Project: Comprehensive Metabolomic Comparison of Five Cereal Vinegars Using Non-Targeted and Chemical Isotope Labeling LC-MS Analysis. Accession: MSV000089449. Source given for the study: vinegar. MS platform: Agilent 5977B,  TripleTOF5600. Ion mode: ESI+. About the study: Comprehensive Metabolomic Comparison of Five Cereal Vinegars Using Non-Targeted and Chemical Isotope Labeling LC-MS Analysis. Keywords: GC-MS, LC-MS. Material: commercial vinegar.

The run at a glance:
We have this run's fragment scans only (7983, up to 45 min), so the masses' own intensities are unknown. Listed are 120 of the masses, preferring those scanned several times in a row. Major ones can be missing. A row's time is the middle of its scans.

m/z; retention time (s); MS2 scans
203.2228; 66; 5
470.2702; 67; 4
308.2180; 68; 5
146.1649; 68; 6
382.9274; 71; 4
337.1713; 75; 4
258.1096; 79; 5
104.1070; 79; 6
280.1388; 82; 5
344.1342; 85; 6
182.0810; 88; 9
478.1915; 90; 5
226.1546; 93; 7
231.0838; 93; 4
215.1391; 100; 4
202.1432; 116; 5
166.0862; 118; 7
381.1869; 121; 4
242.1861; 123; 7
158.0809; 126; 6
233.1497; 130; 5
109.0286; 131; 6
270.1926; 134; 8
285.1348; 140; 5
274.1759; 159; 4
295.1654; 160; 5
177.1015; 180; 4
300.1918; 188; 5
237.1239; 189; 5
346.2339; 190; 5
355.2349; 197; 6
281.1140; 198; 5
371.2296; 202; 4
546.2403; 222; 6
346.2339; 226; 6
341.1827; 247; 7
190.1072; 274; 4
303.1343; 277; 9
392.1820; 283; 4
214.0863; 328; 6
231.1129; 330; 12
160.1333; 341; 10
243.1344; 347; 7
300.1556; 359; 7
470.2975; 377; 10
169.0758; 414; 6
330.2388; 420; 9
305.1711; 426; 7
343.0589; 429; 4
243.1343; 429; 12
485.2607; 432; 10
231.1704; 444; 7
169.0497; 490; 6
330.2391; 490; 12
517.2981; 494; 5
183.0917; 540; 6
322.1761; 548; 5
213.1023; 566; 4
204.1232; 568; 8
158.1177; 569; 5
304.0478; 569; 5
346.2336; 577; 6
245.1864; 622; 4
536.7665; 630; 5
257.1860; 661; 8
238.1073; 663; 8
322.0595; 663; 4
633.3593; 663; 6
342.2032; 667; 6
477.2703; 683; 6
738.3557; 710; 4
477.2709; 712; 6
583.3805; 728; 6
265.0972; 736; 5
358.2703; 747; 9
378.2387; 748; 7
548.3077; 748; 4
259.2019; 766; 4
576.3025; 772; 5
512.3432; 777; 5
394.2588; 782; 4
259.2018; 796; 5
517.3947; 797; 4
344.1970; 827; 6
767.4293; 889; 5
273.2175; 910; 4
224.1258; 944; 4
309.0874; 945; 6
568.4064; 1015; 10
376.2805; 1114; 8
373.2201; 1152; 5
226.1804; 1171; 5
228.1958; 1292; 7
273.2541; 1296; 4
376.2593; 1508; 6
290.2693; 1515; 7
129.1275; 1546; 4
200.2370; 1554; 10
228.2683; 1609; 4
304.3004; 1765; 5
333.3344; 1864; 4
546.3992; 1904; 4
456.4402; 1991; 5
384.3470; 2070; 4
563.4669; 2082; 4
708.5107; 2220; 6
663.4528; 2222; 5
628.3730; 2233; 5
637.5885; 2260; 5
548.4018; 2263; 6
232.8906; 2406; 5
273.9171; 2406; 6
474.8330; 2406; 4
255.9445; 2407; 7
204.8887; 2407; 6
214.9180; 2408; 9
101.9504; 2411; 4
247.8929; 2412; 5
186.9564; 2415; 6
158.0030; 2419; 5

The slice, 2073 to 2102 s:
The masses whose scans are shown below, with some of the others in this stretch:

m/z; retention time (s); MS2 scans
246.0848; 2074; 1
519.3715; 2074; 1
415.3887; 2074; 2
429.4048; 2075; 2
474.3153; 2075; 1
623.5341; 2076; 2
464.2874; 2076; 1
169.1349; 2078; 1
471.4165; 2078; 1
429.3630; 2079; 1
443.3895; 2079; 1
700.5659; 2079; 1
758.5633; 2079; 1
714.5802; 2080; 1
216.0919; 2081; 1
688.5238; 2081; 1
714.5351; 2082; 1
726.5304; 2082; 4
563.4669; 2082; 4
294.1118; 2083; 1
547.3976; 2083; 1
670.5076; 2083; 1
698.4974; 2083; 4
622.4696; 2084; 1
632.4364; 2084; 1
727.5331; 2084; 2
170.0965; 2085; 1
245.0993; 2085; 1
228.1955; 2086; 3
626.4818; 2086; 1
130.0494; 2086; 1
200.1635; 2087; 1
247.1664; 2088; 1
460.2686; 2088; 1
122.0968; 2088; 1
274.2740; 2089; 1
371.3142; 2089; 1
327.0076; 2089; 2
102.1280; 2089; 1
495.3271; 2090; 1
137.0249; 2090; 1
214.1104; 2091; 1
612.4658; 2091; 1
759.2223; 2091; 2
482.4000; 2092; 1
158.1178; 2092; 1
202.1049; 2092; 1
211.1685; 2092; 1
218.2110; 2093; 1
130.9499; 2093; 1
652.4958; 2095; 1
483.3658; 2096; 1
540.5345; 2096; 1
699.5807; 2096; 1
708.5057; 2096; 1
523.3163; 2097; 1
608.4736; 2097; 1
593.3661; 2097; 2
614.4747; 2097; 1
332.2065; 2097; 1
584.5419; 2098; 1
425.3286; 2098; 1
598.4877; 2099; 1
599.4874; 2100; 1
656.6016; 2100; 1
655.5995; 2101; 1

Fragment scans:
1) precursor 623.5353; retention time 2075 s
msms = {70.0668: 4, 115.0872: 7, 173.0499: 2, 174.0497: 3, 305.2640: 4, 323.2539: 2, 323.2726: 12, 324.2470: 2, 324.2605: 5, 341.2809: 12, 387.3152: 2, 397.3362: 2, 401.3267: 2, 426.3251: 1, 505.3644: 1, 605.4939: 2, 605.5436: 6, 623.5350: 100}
Tentative composition C37H71N2O5+.
Peak formulas, by exact mass:
623.5350: precursor
426.3251: C24H44NO5+
401.3267: C23H45O5+
341.2809: C19H37N2O3+
324.2470: C23H32O+•
323.2726: C24H35+
323.2539: C15H35N2O5+
115.0872: C5H11N2O+
Ranked candidates for C37H70N2O5 [M+H]+:
0.12 CCCCCCCCC=CCCCCCCCC(=O)OC(CCCCCC)CCCCCCC(=O)NC(CCCN)C(=O)O
0.04 CCCCCCCCC=CCCCCCCCCCCCC(=O)OC(CCC)CCCCCC(=O)NC(CCCN)C(=O)O
0.84 none of these

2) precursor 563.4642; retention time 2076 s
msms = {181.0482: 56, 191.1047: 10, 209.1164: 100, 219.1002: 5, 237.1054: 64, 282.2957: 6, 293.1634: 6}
The ion is C35H63O5+. A better scan would help confirm this.

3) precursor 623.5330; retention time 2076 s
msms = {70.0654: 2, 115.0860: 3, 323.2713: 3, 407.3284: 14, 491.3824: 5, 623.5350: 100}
Tentative composition C37H71N2O5+. A better scan would help confirm this.
Peak formulas, by exact mass:
623.5350: precursor
407.3284: C24H43N2O3+
323.2713: C19H35N2O2+
115.0860: C5H11N2O+
70.0654: C4H8N+
Ranked candidates for C37H70N2O5 [M+H]+:
0.08 CCCCCCCCC=CCCCCCCCC(=O)OC(CCCCCC)CCCCCCC(=O)NC(CCCN)C(=O)O
0.03 CCCCCCCCC=CCCCCCCCCCCCC(=O)OC(CCC)CCCCCC(=O)NC(CCCN)C(=O)O
0.89 none of these

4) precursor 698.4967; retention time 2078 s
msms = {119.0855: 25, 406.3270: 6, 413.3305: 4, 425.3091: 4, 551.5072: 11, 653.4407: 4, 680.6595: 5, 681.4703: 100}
Tentative composition C42H68NO7+.
Peak formulas, by exact mass:
681.4703: C42H65O7+ (loss of NH3)
653.4407: C40H61O7+ (loss of C2H7N)
551.5072: C38H65NO+•
425.3091: C28H41O3+
119.0855: C9H11+
Ranked candidates for C42H64O7 [M+NH4]+:
0.13 CCCCCCCCCCCCCCCCCC(=O)OCC(O)C1OC(c2ccc(C)c(C)c2)OC2COC(c3ccc(C)c(C)c3)OC21
0.87 none of these

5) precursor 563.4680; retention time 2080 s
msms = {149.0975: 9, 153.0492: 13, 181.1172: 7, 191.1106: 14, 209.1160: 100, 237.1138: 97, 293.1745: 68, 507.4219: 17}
C35H63O5+; most likely C35H62O5 as [M+H]+. No structure assigned.
Peak formulas, by exact mass:
293.1745: C17H25O4+
237.1138: C13H17O4+
149.0975: C10H13O+

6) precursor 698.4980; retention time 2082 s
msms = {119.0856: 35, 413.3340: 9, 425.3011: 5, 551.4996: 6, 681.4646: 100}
Tentative composition C42H68NO7+.

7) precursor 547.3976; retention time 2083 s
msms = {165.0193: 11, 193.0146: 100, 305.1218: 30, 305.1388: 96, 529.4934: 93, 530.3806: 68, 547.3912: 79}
C33H55O6+; most likely C33H54O6 as [M+H]+. No structure assigned. Likely class: Benzene and substituted derivatives.
Peak formulas, by exact mass:
305.1388: C17H21O5+
193.0146: C9H5O5+
165.0193: C8H5O4+

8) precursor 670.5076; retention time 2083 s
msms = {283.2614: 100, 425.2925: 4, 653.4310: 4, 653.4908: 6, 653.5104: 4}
The ion is C34H72NO11+. A better scan would help confirm this.

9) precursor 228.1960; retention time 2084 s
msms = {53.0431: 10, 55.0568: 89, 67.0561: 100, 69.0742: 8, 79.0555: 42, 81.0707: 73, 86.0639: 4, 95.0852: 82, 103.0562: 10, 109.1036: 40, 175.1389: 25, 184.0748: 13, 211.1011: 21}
The ion is C13H26NO2+. A better scan would help confirm this. Much of the strong signal is not assigned to this ion.

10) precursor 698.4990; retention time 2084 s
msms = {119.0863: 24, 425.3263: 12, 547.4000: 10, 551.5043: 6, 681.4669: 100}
Tentative composition C42H68NO7+.

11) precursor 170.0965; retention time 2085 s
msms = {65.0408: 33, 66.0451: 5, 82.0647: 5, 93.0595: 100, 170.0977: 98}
The ion is C12H12N+. Much of the strong signal is not assigned to this ion.

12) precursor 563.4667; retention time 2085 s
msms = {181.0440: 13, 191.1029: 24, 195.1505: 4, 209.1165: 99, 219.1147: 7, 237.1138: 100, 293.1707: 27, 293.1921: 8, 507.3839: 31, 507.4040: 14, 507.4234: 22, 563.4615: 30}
C35H63O5+; most likely C35H62O5 as [M+H]+. No structure assigned.
Peak formulas, by exact mass:
563.4615: precursor
507.4040: C31H55O5+ (loss of C4H8)
293.1921: C21H25O+
237.1138: C13H17O4+
209.1165: C12H17O3+

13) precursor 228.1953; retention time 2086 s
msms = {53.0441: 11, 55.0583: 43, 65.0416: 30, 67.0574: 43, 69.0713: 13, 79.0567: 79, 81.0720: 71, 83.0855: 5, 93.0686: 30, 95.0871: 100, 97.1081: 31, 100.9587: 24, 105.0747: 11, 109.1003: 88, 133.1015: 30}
The ion is C13H26NO2+. Much of the strong signal is not assigned to this ion.

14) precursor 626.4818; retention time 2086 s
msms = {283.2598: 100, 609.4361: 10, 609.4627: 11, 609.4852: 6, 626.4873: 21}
The ion is C32H68NO10+. A better scan would help confirm this. Much of the strong signal is not assigned to this ion.

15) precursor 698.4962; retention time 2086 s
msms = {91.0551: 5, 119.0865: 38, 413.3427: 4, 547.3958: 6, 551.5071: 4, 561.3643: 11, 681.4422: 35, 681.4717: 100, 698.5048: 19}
Tentative composition C42H68NO7+.
Peak formulas, by exact mass:
698.5048: precursor
681.4717: C42H65O7+ (loss of NH3)
561.3643: C32H51NO7+•
413.3427: C28H45O2+
119.0865: C9H11+
91.0551: C7H7+
Ranked candidates for C42H64O7 [M+NH4]+:
0.13 CCCCCCCCCCCCCCCCCC(=O)OCC(O)C1OC(c2ccc(C)c(C)c2)OC2COC(c3ccc(C)c(C)c3)OC21
0.87 none of these

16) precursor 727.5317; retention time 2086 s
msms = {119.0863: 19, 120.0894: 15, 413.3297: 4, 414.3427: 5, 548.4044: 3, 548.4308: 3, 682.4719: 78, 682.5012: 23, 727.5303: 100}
Precursor loses C2H7N to 682.4719. Small ions: 119.0863 C9H11+.

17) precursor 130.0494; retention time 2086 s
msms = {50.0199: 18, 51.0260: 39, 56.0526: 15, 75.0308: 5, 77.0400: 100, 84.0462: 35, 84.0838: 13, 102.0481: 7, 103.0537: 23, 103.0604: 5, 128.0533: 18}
The ion is C5H8NO3+.

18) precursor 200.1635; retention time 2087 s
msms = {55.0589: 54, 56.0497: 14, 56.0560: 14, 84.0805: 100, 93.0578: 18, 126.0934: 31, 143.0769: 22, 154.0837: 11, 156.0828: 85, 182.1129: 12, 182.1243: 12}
Tentative composition C11H22NO2+. A better scan would help confirm this.

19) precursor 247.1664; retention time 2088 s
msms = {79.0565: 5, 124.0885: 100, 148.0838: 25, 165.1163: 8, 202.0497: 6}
Tentative composition C12H19N6+. This spectrum alone may not be enough to confirm it. Much of the strong signal is not assigned to this ion.

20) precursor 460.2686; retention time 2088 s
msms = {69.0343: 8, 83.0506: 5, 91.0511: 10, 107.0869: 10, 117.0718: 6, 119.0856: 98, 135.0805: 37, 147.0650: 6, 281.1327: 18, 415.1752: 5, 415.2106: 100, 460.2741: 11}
Tentative composition C26H38NO6+.
Peak formulas, by exact mass:
460.2741: precursor
415.2106: C24H31O6+ (loss of C2H7N)
147.0650: C6H11O4+
135.0805: C9H11O+
119.0856: C9H11+
107.0869: C8H11+
69.0343: C4H5O+

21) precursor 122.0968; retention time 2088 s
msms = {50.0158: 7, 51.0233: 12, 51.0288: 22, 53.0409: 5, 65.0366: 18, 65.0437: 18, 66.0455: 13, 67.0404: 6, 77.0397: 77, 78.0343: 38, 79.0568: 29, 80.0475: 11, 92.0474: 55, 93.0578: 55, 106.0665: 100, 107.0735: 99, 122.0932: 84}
Precursor loses C2H7N to 77.0397. Formula candidates: C8H12N+ 0.76. Top candidate: [M+H]+ of C8H11N. Under C8H12N+: assigned product ions: 106.0665 C7H8N+, 78.0343 C5H4N+, 77.0397 C6H5+, 51.0233 C4H3+. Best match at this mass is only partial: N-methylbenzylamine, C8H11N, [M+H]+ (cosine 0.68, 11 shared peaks).

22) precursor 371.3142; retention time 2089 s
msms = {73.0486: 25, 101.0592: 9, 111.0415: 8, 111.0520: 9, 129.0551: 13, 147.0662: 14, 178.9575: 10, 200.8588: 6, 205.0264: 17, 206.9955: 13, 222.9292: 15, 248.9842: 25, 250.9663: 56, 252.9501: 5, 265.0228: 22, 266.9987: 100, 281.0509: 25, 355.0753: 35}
Likely siloxane background ion.

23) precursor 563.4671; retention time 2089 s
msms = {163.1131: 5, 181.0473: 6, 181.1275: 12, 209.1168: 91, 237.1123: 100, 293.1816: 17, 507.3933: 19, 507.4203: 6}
C35H63O5+; most likely C35H62O5 as [M+H]+. No structure assigned.
Peak formulas, by exact mass:
237.1123: C13H17O4+
209.1168: C12H17O3+
163.1131: C11H15O+

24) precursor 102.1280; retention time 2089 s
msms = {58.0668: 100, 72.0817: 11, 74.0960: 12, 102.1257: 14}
Tentative composition C6H16N+. This spectrum alone may not be enough to confirm it. Much of the strong signal is not assigned to this ion.

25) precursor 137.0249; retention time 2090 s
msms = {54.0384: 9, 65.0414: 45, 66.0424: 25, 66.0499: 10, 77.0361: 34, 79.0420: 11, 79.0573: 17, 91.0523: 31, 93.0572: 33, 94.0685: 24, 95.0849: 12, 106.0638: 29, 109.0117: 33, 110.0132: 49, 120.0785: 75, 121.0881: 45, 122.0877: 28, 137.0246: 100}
The ion is C7H6NS+. What was isolated is the M+1 isotope of that ion.

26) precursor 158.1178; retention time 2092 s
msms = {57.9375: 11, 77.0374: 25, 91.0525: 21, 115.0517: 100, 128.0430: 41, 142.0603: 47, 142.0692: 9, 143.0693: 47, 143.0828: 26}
Tentative composition C8H16NO2+.

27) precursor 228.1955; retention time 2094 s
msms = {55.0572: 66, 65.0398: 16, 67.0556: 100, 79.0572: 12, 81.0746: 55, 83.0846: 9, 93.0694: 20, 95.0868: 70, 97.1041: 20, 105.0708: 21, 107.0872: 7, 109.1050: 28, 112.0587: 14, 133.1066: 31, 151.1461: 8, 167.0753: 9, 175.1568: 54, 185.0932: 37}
C13H26NO2+; most likely C13H25NO2 as [M+H]+. No structure assigned. A better scan would help confirm this.
Peak formulas, by exact mass:
105.0708: C8H9+
95.0868: C7H11+
93.0694: C7H9+
83.0846: C6H11+
67.0556: C5H7+
65.0398: C5H5+

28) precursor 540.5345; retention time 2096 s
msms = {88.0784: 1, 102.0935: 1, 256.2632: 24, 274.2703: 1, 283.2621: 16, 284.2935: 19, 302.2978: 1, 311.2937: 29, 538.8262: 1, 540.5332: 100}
The ion is C34H70NO3+.
Peak formulas, by exact mass:
540.5332: precursor
311.2937: C20H39O2+
284.2935: C18H38NO+
283.2621: C18H35O2+
256.2632: C16H34NO+

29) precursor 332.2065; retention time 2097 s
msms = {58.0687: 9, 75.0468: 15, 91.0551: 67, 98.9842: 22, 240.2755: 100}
Tentative composition C16H30NO6+. This spectrum alone may not be enough to confirm it.

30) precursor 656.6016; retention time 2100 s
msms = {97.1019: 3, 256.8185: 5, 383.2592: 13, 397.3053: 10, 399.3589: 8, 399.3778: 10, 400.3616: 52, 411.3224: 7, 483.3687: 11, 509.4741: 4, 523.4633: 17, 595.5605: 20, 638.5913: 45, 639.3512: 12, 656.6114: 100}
Precursor loses H2O to 638.5913. Small ions: 97.1019 C7H13+.

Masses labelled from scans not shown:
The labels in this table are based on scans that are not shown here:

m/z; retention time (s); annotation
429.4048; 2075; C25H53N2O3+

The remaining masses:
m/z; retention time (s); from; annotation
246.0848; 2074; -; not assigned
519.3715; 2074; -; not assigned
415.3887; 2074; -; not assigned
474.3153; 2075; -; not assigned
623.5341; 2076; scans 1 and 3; tentatively C37H71N2O5+
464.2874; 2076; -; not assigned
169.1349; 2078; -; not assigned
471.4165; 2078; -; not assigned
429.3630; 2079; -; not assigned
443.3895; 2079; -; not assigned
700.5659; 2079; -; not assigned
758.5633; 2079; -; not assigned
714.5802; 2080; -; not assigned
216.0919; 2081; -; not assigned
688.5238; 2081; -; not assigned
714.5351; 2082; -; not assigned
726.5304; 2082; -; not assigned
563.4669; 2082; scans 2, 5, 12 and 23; probably C35H62O5 [M+H]+
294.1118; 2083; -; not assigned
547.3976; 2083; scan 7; probably C33H54O6 [M+H]+
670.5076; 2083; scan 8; probably C34H72NO11+
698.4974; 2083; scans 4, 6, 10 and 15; tentatively C42H68NO7+
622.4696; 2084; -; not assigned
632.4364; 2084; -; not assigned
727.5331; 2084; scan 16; not assigned
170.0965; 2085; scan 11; probably C12H12N+ (the spectrum may be mixed)
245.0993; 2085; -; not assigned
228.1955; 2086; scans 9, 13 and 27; probably C13H25NO2 [M+H]+
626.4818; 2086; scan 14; probably C32H68NO10+ (the spectrum may be mixed)
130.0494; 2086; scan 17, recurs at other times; probably C5H8NO3+ (perhaps background, or a peak's tail)
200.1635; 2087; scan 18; tentatively C11H22NO2+
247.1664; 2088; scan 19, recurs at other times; tentatively C12H19N6+ (the spectrum may be mixed) (perhaps background, or a peak's tail)
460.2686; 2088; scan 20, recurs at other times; tentatively C26H38NO6+ (perhaps background, or a peak's tail)
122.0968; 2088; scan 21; not assigned
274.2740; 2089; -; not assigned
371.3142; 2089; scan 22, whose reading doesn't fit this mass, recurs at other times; not assigned (perhaps background, or a peak's tail)
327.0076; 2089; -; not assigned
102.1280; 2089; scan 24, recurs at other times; tentatively C6H16N+ (the spectrum may be mixed) (perhaps background, or a peak's tail)
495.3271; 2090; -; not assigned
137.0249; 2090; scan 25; perhaps an isotope peak of C7H6NS+
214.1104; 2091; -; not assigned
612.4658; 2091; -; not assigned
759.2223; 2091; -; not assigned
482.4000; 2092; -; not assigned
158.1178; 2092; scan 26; tentatively C8H16NO2+
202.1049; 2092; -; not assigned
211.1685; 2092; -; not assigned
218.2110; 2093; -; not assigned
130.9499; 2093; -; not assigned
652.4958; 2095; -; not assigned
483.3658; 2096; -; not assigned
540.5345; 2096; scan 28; C34H70NO3+
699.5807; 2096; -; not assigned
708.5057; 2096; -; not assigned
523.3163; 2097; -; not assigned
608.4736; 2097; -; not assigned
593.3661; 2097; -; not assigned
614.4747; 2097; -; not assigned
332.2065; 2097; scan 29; tentatively C16H30NO6+
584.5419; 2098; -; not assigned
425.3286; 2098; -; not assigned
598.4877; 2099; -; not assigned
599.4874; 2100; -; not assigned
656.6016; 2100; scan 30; not assigned
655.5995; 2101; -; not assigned